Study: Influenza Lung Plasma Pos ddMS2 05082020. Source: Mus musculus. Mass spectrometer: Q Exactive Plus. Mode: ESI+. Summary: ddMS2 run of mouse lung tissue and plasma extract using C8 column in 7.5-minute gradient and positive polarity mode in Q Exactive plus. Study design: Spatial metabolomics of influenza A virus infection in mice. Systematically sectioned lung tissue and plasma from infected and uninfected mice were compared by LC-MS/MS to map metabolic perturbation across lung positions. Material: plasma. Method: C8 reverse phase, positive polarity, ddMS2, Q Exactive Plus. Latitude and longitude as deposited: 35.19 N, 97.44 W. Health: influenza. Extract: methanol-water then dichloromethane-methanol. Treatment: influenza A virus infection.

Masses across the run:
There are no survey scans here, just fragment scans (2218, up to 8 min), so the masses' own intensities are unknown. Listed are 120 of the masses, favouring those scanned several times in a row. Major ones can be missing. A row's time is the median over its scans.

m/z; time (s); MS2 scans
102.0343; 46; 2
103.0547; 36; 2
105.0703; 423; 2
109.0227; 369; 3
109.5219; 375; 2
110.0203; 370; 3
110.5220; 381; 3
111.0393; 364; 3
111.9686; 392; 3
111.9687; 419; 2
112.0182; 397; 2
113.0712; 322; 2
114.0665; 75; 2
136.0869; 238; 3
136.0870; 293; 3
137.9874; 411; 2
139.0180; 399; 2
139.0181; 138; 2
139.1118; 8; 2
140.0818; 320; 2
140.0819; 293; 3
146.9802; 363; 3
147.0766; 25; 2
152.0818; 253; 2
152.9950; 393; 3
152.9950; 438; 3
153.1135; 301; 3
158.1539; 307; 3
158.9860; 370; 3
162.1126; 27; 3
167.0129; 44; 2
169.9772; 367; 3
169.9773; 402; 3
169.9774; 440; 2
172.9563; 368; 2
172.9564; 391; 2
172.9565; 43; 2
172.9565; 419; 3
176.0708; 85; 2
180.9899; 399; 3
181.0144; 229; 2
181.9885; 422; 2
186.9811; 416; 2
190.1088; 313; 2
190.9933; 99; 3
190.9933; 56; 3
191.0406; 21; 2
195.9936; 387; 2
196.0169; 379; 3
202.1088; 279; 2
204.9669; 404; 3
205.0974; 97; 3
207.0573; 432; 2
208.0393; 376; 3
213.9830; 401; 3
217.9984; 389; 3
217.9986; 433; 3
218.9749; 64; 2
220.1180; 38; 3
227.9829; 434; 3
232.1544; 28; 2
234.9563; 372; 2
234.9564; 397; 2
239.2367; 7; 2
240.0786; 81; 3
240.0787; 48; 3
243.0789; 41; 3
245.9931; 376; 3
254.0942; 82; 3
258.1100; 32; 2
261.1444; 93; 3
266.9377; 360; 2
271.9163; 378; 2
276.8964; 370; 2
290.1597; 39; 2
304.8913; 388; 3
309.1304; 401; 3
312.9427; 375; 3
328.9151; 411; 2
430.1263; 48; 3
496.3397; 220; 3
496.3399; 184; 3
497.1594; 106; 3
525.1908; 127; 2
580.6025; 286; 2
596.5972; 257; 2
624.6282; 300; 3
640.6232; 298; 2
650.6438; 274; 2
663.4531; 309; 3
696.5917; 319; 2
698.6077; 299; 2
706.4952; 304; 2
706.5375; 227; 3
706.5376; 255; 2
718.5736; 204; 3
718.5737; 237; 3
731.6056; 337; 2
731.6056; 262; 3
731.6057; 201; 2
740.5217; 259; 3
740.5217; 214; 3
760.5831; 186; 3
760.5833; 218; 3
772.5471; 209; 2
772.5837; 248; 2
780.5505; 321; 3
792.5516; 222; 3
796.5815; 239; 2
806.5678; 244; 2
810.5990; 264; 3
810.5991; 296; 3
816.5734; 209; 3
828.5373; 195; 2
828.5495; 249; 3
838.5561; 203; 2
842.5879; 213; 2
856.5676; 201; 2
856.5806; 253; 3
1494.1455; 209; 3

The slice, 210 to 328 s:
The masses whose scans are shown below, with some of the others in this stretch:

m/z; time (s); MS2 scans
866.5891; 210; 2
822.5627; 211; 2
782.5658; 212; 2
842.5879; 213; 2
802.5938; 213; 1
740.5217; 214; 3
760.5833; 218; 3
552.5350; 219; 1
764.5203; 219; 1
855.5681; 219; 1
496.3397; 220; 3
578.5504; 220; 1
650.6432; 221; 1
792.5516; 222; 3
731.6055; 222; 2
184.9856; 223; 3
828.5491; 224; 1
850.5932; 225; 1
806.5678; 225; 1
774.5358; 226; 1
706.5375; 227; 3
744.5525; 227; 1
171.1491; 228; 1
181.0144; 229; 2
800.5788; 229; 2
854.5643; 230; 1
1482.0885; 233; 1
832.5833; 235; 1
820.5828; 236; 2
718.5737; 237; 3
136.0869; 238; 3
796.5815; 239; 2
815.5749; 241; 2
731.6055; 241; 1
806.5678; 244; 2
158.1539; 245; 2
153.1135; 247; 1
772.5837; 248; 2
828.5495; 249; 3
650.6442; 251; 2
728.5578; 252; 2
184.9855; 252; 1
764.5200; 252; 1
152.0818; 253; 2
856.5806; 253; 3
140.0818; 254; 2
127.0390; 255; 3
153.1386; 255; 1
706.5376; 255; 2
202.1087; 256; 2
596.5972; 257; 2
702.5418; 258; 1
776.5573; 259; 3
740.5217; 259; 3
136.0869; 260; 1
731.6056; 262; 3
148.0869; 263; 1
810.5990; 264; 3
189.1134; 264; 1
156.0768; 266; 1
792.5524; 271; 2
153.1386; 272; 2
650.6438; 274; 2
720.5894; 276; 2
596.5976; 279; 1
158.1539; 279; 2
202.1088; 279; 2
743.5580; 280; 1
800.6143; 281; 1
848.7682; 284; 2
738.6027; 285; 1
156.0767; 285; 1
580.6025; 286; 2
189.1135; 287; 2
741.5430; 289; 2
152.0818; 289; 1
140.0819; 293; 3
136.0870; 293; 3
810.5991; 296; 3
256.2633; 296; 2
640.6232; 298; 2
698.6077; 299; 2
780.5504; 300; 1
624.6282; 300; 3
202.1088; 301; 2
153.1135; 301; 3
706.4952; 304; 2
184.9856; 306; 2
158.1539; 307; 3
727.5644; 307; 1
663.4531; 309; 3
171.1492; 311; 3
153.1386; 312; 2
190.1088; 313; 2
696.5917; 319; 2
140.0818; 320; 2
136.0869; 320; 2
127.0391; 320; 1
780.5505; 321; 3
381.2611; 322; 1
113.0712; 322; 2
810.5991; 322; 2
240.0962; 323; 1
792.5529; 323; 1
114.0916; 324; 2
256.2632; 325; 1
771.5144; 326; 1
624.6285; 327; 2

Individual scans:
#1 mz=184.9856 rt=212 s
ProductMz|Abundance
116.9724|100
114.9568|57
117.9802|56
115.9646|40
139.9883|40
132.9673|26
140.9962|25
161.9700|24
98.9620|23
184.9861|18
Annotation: Reads as inorganic or metal-containing ion. Estimated probability 0.80.

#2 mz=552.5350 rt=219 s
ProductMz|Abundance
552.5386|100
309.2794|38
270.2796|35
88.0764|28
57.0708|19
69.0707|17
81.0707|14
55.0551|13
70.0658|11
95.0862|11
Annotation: Best ion formula, uncertain: C35H70NO3+. Estimated probability 0.80.
Peak assignments:
  55.0551 = C4H7+
  57.0708 = C4H9+
  69.0707 = C5H9+
  70.0658 = C4H8N+
  81.0707 = C6H9+
  88.0764 = C4H10NO+
  95.0862 = C7H11+
  270.2796 = C17H36NO+
  309.2794 = C20H37O2+
  552.5386 = precursor

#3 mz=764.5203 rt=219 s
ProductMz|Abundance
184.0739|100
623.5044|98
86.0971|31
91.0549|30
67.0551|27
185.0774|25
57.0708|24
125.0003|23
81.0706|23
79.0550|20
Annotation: Best ion formula, uncertain: C43H75NO8P+. Estimated probability 0.76. Class: Glycerophospholipids.
Peak assignments:
  57.0708 = C4H9+
  67.0551 = C5H7+
  79.0550 = C6H7+
  81.0706 = C6H9+
  86.0971 = C5H12N+
  91.0549 = C7H7+
  125.0003 = C2H6O4P+
  184.0739 = C5H15NO4P+

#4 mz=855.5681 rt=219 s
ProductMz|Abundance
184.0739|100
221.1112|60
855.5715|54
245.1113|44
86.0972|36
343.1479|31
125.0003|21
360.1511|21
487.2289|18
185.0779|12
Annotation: Probably PC 42:10, C50H80NO8P, as [M+H]+. What was isolated is the M+1 isotope of that ion. Estimated probability 0.75.

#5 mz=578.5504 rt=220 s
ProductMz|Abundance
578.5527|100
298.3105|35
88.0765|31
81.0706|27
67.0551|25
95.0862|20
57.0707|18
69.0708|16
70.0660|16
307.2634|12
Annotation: Ion C37H72NO3+, likely [M]+ of C37H72NO3; structure open. Estimated probability 0.78.
Structure candidates for C37H72NO3 [M]+, most likely first:
  CCCCCC=CCC=CCCCCCCCC(=O)OCC[N+](C)(CCO)CCCCCCCCCCCCCC (in silico), p=15%
  not listed, p=85%
Peak assignments:
  57.0707 = C4H9+
  67.0551 = C5H7+
  69.0708 = C5H9+
  70.0660 = C4H8N+
  81.0706 = C6H9+
  88.0765 = C4H10NO+
  95.0862 = C7H11+
  578.5527 = precursor

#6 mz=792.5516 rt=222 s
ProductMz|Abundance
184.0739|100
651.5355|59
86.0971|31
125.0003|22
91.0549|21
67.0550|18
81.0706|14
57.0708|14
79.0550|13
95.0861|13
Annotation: Best ion formula, uncertain: C45H79NO8P+. Estimated probability 0.85. Class: Glycerophospholipids.
Peak assignments:
  57.0708 = C4H9+
  67.0550 = C5H7+
  79.0550 = C6H7+
  81.0706 = C6H9+
  86.0971 = C5H12N+
  91.0549 = C7H7+
  95.0861 = C7H11+
  125.0003 = C2H6O4P+
  184.0739 = C5H15NO4P+

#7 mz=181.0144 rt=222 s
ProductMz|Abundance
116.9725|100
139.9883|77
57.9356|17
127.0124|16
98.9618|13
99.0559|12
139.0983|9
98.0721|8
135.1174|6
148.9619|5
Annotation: Reads as inorganic or metal-containing ion. Estimated probability 0.80.

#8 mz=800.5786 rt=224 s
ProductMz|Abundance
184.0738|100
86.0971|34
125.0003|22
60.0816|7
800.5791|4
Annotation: Best ion formula, uncertain: C44H83NO9P+. Estimated probability 0.88. Class: Glycerophospholipids.
Peak assignments:
  60.0816 = C3H10N+
  86.0971 = C5H12N+
  125.0003 = C2H6O4P+
  184.0738 = C5H15NO4P+
  800.5791 = precursor

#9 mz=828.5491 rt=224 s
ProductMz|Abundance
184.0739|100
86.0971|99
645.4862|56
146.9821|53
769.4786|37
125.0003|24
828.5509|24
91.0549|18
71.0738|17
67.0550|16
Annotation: Best ion formula, uncertain: C46H80NNaO8P+. Estimated probability 0.85. Class: Glycerophospholipids.
Peak assignments:
  67.0550 = C5H7+
  86.0971 = C5H12N+
  91.0549 = C7H7+
  146.9821 = C2H5NaO4P+
  769.4786 = C43H71NaO8P+ (loss of C3H9N)
  828.5509 = precursor

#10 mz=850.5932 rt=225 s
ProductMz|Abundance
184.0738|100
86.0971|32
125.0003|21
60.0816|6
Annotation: Tentatively the lipid PC 40:6;O (C48H84NO9P, [M+H]+). Estimated probability 0.68.
Peak assignments:
  60.0816 = C3H10N+
  86.0971 = C5H12N+
  125.0003 = C2H6O4P+
  184.0738 = C5H15NO4P+

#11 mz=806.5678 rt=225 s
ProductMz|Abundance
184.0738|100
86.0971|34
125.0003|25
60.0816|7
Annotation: Level 3: PC 38:6 | C46H80NO8P | [M+H]+.
Peak assignments:
  60.0816 = C3H10N+
  86.0971 = C5H12N+
  125.0003 = C2H6O4P+
  184.0738 = C5H15NO4P+

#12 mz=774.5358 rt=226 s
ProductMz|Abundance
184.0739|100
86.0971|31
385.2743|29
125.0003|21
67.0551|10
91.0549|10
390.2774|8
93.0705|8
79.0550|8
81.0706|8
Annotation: Low-mass fragments fit 93.0705 C7H9+, 91.0549 C7H7+, 86.0971 C5H12N+, 81.0706 C6H9+, 79.0550 C6H7+, 67.0551 C5H7+. Formula: undetermined. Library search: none.

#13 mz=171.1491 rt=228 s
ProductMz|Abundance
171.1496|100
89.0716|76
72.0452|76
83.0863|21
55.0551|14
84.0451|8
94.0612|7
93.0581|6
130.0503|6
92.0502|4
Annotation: Ion C9H19N2O+, likely [M+H]+ of C9H18N2O; structure open. Estimated probability 0.88.
Structure candidates for C9H18N2O [M+H]+, most likely first:
  3-Cyclohexyl-1,1-dimethylurea, CN(C)C(=O)NC1CCCCC1, p=27%
  not listed, p=73%
Peak assignments:
  55.0551 = C4H7+
  72.0452 = C3H6NO+ (loss of C6H13N)
  83.0863 = C6H11+ (loss of C3H8N2O)
  84.0451 = C4H6NO+ (loss of C5H13N)
  89.0716 = C3H9N2O+ (loss of C6H10)
  92.0502 = C6H6N+
  171.1496 = precursor

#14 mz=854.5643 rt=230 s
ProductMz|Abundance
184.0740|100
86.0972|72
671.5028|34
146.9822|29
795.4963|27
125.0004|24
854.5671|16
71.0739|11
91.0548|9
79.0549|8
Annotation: Ion formula C48H82NNaO8P+; adduct and structure open. Estimated probability 0.91. Class: Glycerophospholipids. This scan alone may not settle the call.
Peak assignments:
  79.0549 = C6H7+
  86.0972 = C5H12N+
  91.0548 = C7H7+
  146.9822 = C2H5NaO4P+
  795.4963 = C45H73NaO8P+ (loss of C3H9N)
  854.5671 = precursor

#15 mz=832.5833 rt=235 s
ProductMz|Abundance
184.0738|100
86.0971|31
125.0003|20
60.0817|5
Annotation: PC 40:7, C48H82NO8P, [M+H]+; phosphatidylcholine by its class-specific fragments. Sum composition; the individual chains are not resolved.
Peak assignments:
  60.0817 = C3H10N+
  86.0971 = C5H12N+
  125.0003 = C2H6O4P+
  184.0738 = C5H15NO4P+

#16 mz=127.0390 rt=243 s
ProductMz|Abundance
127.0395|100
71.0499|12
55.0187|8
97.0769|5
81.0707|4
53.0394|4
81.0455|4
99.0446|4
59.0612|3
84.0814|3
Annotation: Losses from the precursor: CO to 99.0446, C2H2O3 to 53.0394. Low-mass fragments fit 99.0446 C5H7O2+, 81.0455 C4H5N2+, 71.0499 C4H7O+, 55.0187 C3H3O+, 53.0394 C4H5+. Formula: undetermined. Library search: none.

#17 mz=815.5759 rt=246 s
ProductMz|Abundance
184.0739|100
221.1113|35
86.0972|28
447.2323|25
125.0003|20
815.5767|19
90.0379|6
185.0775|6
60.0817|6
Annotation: Low-mass fragments fit 86.0972 C5H12N+, 60.0817 C3H10N+. Formula: undetermined. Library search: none.

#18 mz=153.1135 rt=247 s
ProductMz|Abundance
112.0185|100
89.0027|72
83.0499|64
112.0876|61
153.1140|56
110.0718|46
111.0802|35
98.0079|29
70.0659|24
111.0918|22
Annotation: Best ion formula, uncertain: C7H13N4+.

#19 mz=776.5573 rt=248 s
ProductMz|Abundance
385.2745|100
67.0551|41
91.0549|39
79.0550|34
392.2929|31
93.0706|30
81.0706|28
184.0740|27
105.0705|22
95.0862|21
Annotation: Best ion formula, uncertain: C45H79NO7P+. Estimated probability 0.85. Class: Glycerophospholipids.
Peak assignments:
  67.0551 = C5H7+
  79.0550 = C6H7+
  81.0706 = C6H9+
  91.0549 = C7H7+
  93.0706 = C7H9+
  95.0862 = C7H11+
  105.0705 = C8H9+
  184.0740 = C5H15NO4P+
  392.2929 = C20H43NO4P+

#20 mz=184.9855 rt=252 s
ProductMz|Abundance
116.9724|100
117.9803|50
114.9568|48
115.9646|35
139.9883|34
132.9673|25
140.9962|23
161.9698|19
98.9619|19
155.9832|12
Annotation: Reads as inorganic or metal-containing ion. Estimated probability 0.80.

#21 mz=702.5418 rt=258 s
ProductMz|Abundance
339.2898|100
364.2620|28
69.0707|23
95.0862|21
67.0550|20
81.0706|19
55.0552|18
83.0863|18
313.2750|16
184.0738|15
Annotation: Ion formula C39H77NO7P+; adduct and structure open. Estimated probability 0.99. Class: Glycerophospholipids.
Peak assignments:
  55.0552 = C4H7+
  67.0550 = C5H7+
  69.0707 = C5H9+
  81.0706 = C6H9+
  83.0863 = C6H11+
  95.0862 = C7H11+
  184.0738 = C5H15NO4P+
  313.2750 = C19H37O3+
  339.2898 = C21H39O3+
  364.2620 = C18H39NO4P+

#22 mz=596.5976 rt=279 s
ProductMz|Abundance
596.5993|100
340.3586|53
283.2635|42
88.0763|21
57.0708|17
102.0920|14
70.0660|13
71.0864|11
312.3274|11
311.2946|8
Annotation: Ion formula C38H78NO3+; adduct and structure open. Estimated probability 1.00.
Peak assignments:
  57.0708 = C4H9+
  71.0864 = C5H11+
  283.2635 = C18H35O2+
  312.3274 = C20H42NO+
  340.3586 = C22H46NO+
  596.5993 = precursor

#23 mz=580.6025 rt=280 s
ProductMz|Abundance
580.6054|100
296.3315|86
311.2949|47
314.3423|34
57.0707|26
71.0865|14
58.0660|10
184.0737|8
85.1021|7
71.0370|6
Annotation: Ion C38H78NO2+, likely [M+H]+ of C38H77NO2; structure open. Estimated probability 0.87. Class: Fatty Acyls.
Peak assignments:
  57.0707 = C4H9+
  58.0660 = C3H8N+
  71.0865 = C5H11+
  85.1021 = C6H13+
  296.3315 = C20H42N+
  311.2949 = C20H39O2+
  314.3423 = C20H44NO+
  580.6054 = precursor

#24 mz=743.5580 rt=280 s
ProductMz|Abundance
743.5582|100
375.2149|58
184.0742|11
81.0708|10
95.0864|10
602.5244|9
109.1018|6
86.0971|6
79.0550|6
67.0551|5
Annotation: Low-mass fragments fit 109.1018 C8H13+, 95.0864 C7H11+, 86.0971 C5H12N+, 81.0708 C6H9+, 79.0550 C6H7+, 67.0551 C5H7+. Formula: undetermined. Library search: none.

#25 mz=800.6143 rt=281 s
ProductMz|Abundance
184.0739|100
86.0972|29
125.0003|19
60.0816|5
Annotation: Ion formula C45H87NO8P+; adduct and structure open. Estimated probability 1.00. Class: Glycerophospholipids.
Peak assignments:
  60.0816 = C3H10N+
  86.0972 = C5H12N+
  125.0003 = C2H6O4P+
  184.0739 = C5H15NO4P+

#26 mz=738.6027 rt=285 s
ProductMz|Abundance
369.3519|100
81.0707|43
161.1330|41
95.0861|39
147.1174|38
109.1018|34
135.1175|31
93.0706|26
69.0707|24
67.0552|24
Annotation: Ion formula C47H80NO5+; adduct and structure open. Estimated probability 0.93. Class: Steroids and steroid derivatives.
Peak assignments:
  67.0552 = C5H7+
  69.0707 = C5H9+
  81.0707 = C6H9+
  93.0706 = C7H9+
  95.0861 = C7H11+
  109.1018 = C8H13+
  135.1175 = C10H15+
  147.1174 = C11H15+
  161.1330 = C12H17+

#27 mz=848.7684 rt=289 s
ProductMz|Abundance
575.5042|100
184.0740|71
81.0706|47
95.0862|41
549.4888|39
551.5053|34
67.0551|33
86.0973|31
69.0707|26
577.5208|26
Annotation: Precursor ion composition C53H102NO6+; no structure assigned.
Peak assignments:
  67.0551 = C5H7+
  69.0707 = C5H9+
  81.0706 = C6H9+
  86.0973 = C5H12N+
  95.0862 = C7H11+
  549.4888 = C35H65O4+
  551.5053 = C35H67O4+
  575.5042 = C37H67O4+
  577.5208 = C37H69O4+

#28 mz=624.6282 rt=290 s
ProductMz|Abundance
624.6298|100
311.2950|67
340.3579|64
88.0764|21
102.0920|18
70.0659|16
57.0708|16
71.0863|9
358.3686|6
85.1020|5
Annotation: Ion C40H82NO3+, likely [M+H]+ of C40H81NO3; structure open. Estimated probability 0.70. Class: Fatty Acyls.
Structure candidates for C40H81NO3 [M+H]+, most likely first:
  2-[2-hydroxyethyl(octadecyl)amino]ethyl octadecanoate, CCCCCCCCCCCCCCCCCCN(CCO)CCOC(=O)CCCCCCCCCCCCCCCCC, p=48%
  not listed, p=52%
Peak assignments:
  57.0708 = C4H9+
  70.0659 = C4H8N+
  71.0863 = C5H11+
  85.1020 = C6H13+
  88.0764 = C4H10NO+
  102.0920 = C5H12NO+
  311.2950 = C20H39O2+
  340.3579 = C22H46NO+
  358.3686 = C22H48NO2+
  624.6298 = precursor

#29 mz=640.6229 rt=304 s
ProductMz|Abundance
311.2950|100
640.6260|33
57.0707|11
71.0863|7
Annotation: Tentative formulas, best first: C40H82NO4+, score 0.87. Under C40H82NO4+: assigned product ions: 311.2950 C20H39O2+, 71.0863 C5H11+, 57.0707 C4H9+. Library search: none.

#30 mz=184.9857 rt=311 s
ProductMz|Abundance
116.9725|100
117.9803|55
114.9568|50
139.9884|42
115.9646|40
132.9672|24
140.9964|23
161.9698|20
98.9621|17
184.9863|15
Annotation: Reads as inorganic or metal-containing ion. Estimated probability 0.80.

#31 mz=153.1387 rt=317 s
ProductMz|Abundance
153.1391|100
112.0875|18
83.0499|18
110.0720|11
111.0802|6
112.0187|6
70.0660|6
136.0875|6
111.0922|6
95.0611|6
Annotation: Best ion formula, uncertain: C9H17N2+. This scan alone may not settle the call.

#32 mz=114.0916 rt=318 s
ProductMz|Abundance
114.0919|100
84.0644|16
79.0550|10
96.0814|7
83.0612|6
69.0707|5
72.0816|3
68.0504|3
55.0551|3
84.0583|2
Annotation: Ion formula C6H12NO+; adduct and structure open. Estimated probability 1.00.
Peak assignments:
  55.0551 = C4H7+ (loss of C2H5NO)
  68.0504 = C4H6N+ (loss of C2H6O)
  69.0707 = C5H9+ (loss of CH3NO)
  72.0816 = C4H10N+ (loss of C2H2O)
  79.0550 = C6H7+ (loss of H2O + NH3)
  96.0814 = C6H10N+ (loss of H2O)
  114.0919 = precursor

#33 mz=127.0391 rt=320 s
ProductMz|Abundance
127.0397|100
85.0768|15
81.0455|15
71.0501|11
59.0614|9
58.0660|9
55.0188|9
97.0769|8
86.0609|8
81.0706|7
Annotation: Low-mass fragments fit 81.0455 C4H5N2+, 71.0501 C4H7O+, 55.0188 C3H3O+. Formula: undetermined. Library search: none.

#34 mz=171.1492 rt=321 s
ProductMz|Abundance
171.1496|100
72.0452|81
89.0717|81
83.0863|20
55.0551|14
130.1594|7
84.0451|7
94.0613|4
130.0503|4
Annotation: Tentatively 3-Cyclohexyl-1,1-dimethylurea, CN(C)C(=O)NC1CCCCC1 (C9H18N2O, [M+H]+). Estimated probability 0.52.
Structure candidates for C9H18N2O [M+H]+, most likely first:
  3-Cyclohexyl-1,1-dimethylurea, CN(C)C(=O)NC1CCCCC1, p=52%
  not listed, p=48%
Peak assignments:
  55.0551 = C4H7+
  72.0452 = C3H6NO+ (loss of C6H13N)
  83.0863 = C6H11+ (loss of C3H8N2O)
  84.0451 = C4H6NO+ (loss of C5H13N)
  89.0717 = C3H9N2O+ (loss of C6H10)
  171.1496 = precursor

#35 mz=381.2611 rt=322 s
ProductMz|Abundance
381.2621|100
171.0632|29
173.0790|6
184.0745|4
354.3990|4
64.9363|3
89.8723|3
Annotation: Best ion formula, uncertain: C20H38NaO5+. Estimated probability 0.73.
Peak assignments:
  171.0632 = C6H12NaO4+
  173.0790 = C6H14NaO4+
  381.2621 = precursor

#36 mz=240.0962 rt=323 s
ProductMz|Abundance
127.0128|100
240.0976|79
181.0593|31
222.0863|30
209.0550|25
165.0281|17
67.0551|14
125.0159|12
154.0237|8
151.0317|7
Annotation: Best ion formula, uncertain: C13H17ClNO+. What was isolated is the M+2 isotope of that ion.

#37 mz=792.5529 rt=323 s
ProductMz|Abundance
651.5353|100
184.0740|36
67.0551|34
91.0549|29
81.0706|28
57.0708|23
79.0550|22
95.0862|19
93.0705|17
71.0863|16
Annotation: Best ion formula, uncertain: C45H79NO8P+. Estimated probability 0.85. Class: Glycerophospholipids.
Peak assignments:
  57.0708 = C4H9+
  67.0551 = C5H7+
  71.0863 = C5H11+
  79.0550 = C6H7+
  81.0706 = C6H9+
  91.0549 = C7H7+
  93.0705 = C7H9+
  95.0862 = C7H11+
  184.0740 = C5H15NO4P+

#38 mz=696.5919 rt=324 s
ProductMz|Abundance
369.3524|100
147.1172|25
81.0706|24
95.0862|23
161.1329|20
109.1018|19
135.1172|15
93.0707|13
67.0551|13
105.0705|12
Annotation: Ion C45H78NO4+, likely [M+NH4]+ of C45H74O4; structure open. Estimated probability 0.87. Class: Steroids and steroid derivatives.
Peak assignments:
  67.0551 = C5H7+
  81.0706 = C6H9+
  93.0707 = C7H9+
  95.0862 = C7H11+
  105.0705 = C8H9+
  109.1018 = C8H13+
  135.1172 = C10H15+
  147.1172 = C11H15+
  161.1329 = C12H17+
  369.3524 = C27H45+

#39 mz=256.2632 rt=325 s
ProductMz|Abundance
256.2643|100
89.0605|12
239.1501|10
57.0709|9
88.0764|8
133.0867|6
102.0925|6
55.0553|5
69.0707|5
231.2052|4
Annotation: Ion formula C16H34NO+; adduct and structure open.

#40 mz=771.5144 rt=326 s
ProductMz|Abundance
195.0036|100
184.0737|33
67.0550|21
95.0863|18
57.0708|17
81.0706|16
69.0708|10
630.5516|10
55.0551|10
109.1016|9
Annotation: Low-mass fragments fit 109.1016 C8H13+, 95.0863 C7H11+, 81.0706 C6H9+, 69.0708 C5H9+, 67.0550 C5H7+, 57.0708 C4H9+, 55.0551 C4H7+. Formula: undetermined. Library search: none.

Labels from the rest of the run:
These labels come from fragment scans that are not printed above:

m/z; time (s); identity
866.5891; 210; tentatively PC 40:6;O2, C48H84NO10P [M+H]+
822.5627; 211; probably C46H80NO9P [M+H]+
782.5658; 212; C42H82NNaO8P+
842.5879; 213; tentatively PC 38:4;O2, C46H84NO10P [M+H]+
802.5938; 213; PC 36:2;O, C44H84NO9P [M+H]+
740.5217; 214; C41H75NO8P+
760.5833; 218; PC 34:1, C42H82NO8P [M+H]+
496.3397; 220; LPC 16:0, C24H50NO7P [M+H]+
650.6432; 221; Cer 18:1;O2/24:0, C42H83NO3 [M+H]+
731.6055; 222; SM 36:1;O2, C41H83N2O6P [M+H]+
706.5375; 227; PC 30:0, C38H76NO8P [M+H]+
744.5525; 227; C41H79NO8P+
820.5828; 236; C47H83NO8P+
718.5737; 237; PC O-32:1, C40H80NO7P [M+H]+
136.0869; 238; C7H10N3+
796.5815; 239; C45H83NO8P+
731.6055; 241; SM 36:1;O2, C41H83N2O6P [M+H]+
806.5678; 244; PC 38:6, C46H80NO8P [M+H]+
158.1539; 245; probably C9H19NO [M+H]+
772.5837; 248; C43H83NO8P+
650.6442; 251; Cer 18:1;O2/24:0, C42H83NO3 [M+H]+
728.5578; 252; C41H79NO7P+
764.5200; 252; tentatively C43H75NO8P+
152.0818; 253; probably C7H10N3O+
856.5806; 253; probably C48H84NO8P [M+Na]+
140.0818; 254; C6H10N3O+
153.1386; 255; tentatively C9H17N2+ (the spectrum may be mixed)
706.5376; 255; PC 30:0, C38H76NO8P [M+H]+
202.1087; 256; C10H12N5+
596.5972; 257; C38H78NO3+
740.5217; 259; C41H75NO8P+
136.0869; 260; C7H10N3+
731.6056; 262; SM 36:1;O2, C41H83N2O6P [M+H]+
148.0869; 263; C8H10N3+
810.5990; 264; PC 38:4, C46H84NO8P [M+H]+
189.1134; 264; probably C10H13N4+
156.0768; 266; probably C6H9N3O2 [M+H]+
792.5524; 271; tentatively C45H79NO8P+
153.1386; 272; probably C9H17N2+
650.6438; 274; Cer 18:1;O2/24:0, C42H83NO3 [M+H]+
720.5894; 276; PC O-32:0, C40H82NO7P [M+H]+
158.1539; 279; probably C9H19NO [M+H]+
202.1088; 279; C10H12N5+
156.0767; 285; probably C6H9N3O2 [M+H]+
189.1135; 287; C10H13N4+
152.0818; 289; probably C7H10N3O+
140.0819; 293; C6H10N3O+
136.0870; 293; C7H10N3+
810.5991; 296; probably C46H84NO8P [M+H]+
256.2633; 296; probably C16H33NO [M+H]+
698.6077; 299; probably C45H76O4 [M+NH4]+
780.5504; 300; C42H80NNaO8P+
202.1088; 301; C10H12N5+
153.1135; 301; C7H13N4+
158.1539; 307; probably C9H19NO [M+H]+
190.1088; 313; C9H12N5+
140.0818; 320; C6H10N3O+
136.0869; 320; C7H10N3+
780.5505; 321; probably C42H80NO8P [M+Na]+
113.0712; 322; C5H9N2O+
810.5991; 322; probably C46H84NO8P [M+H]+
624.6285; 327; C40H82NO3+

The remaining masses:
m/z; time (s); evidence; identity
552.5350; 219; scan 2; tentatively C35H70NO3+
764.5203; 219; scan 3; tentatively C43H75NO8P+
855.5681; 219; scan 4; perhaps an isotope peak of C50H81NO8P+
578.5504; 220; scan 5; probably C37H72NO3 [M]+
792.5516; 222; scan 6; tentatively C45H79NO8P+
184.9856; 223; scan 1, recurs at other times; probably an inorganic or metal-containing ion (perhaps background, or a peak's tail)
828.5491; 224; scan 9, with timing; probably [M+Na]+ of the molecule that gives 806.5678 (PC 38:6)
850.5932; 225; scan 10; tentatively PC 40:6;O, C48H84NO9P [M+H]+
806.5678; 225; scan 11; PC 38:6, C46H80NO8P [M+H]+
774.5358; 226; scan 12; unknown
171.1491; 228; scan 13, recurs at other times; probably C9H18N2O [M+H]+ (perhaps background, or a peak's tail)
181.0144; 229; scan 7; probably an inorganic or metal-containing ion
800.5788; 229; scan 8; tentatively C44H83NO9P+
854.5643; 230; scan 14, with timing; probably [M+Na]+ of the molecule that gives 832.5833 (PC 40:7)
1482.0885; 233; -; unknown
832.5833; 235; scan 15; PC 40:7, C48H82NO8P [M+H]+
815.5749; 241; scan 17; unknown
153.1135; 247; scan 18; tentatively C7H13N4+
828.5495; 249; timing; probably [M+Na]+ of the molecule that gives 806.5678 (PC 38:6)
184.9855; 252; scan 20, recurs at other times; probably an inorganic or metal-containing ion (perhaps background, or a peak's tail)
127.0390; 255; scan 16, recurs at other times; unknown (perhaps background, or a peak's tail)
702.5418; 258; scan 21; C39H77NO7P+
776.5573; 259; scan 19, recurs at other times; tentatively C45H79NO7P+ (perhaps background, or a peak's tail)
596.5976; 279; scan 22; C38H78NO3+
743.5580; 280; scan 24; unknown
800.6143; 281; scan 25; C45H87NO8P+
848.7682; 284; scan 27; C53H102NO6+
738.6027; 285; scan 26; C47H80NO5+
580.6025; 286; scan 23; probably C38H77NO2 [M+H]+
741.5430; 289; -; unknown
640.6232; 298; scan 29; unknown
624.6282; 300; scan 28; probably C40H81NO3 [M+H]+
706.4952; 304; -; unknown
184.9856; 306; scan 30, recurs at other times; probably an inorganic or metal-containing ion (perhaps background, or a peak's tail)
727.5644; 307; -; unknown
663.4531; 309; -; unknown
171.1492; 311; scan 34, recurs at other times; tentatively 3-Cyclohexyl-1,1-dimethylurea, C9H18N2O [M+H]+ (perhaps background, or a peak's tail)
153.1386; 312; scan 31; tentatively C9H17N2+
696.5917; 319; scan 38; probably C45H74O4 [M+NH4]+
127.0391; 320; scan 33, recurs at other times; unknown (perhaps background, or a peak's tail)
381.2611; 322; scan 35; tentatively C20H38NaO5+
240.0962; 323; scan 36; perhaps an isotope peak of C13H17ClNO+
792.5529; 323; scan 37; tentatively C45H79NO8P+
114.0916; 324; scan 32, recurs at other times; C6H12NO+ (perhaps background, or a peak's tail)
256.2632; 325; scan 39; probably C16H34NO+
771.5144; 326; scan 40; unknown

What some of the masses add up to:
- At 225 s, 2 masses probably come from one molecule, PC 38:6 (C46H80NO8P): 806.5678 [M+H]+ and 828.5491 [M+Na]+.
- At 235 s, 2 masses probably come from one molecule, PC 40:7 (C48H82NO8P): 832.5833 [M+H]+ and 854.5643 [M+Na]+.
- At 244 s, 2 masses probably come from one molecule, PC 38:6 (C46H80NO8P): 806.5678 [M+H]+ and 828.5495 [M+Na]+.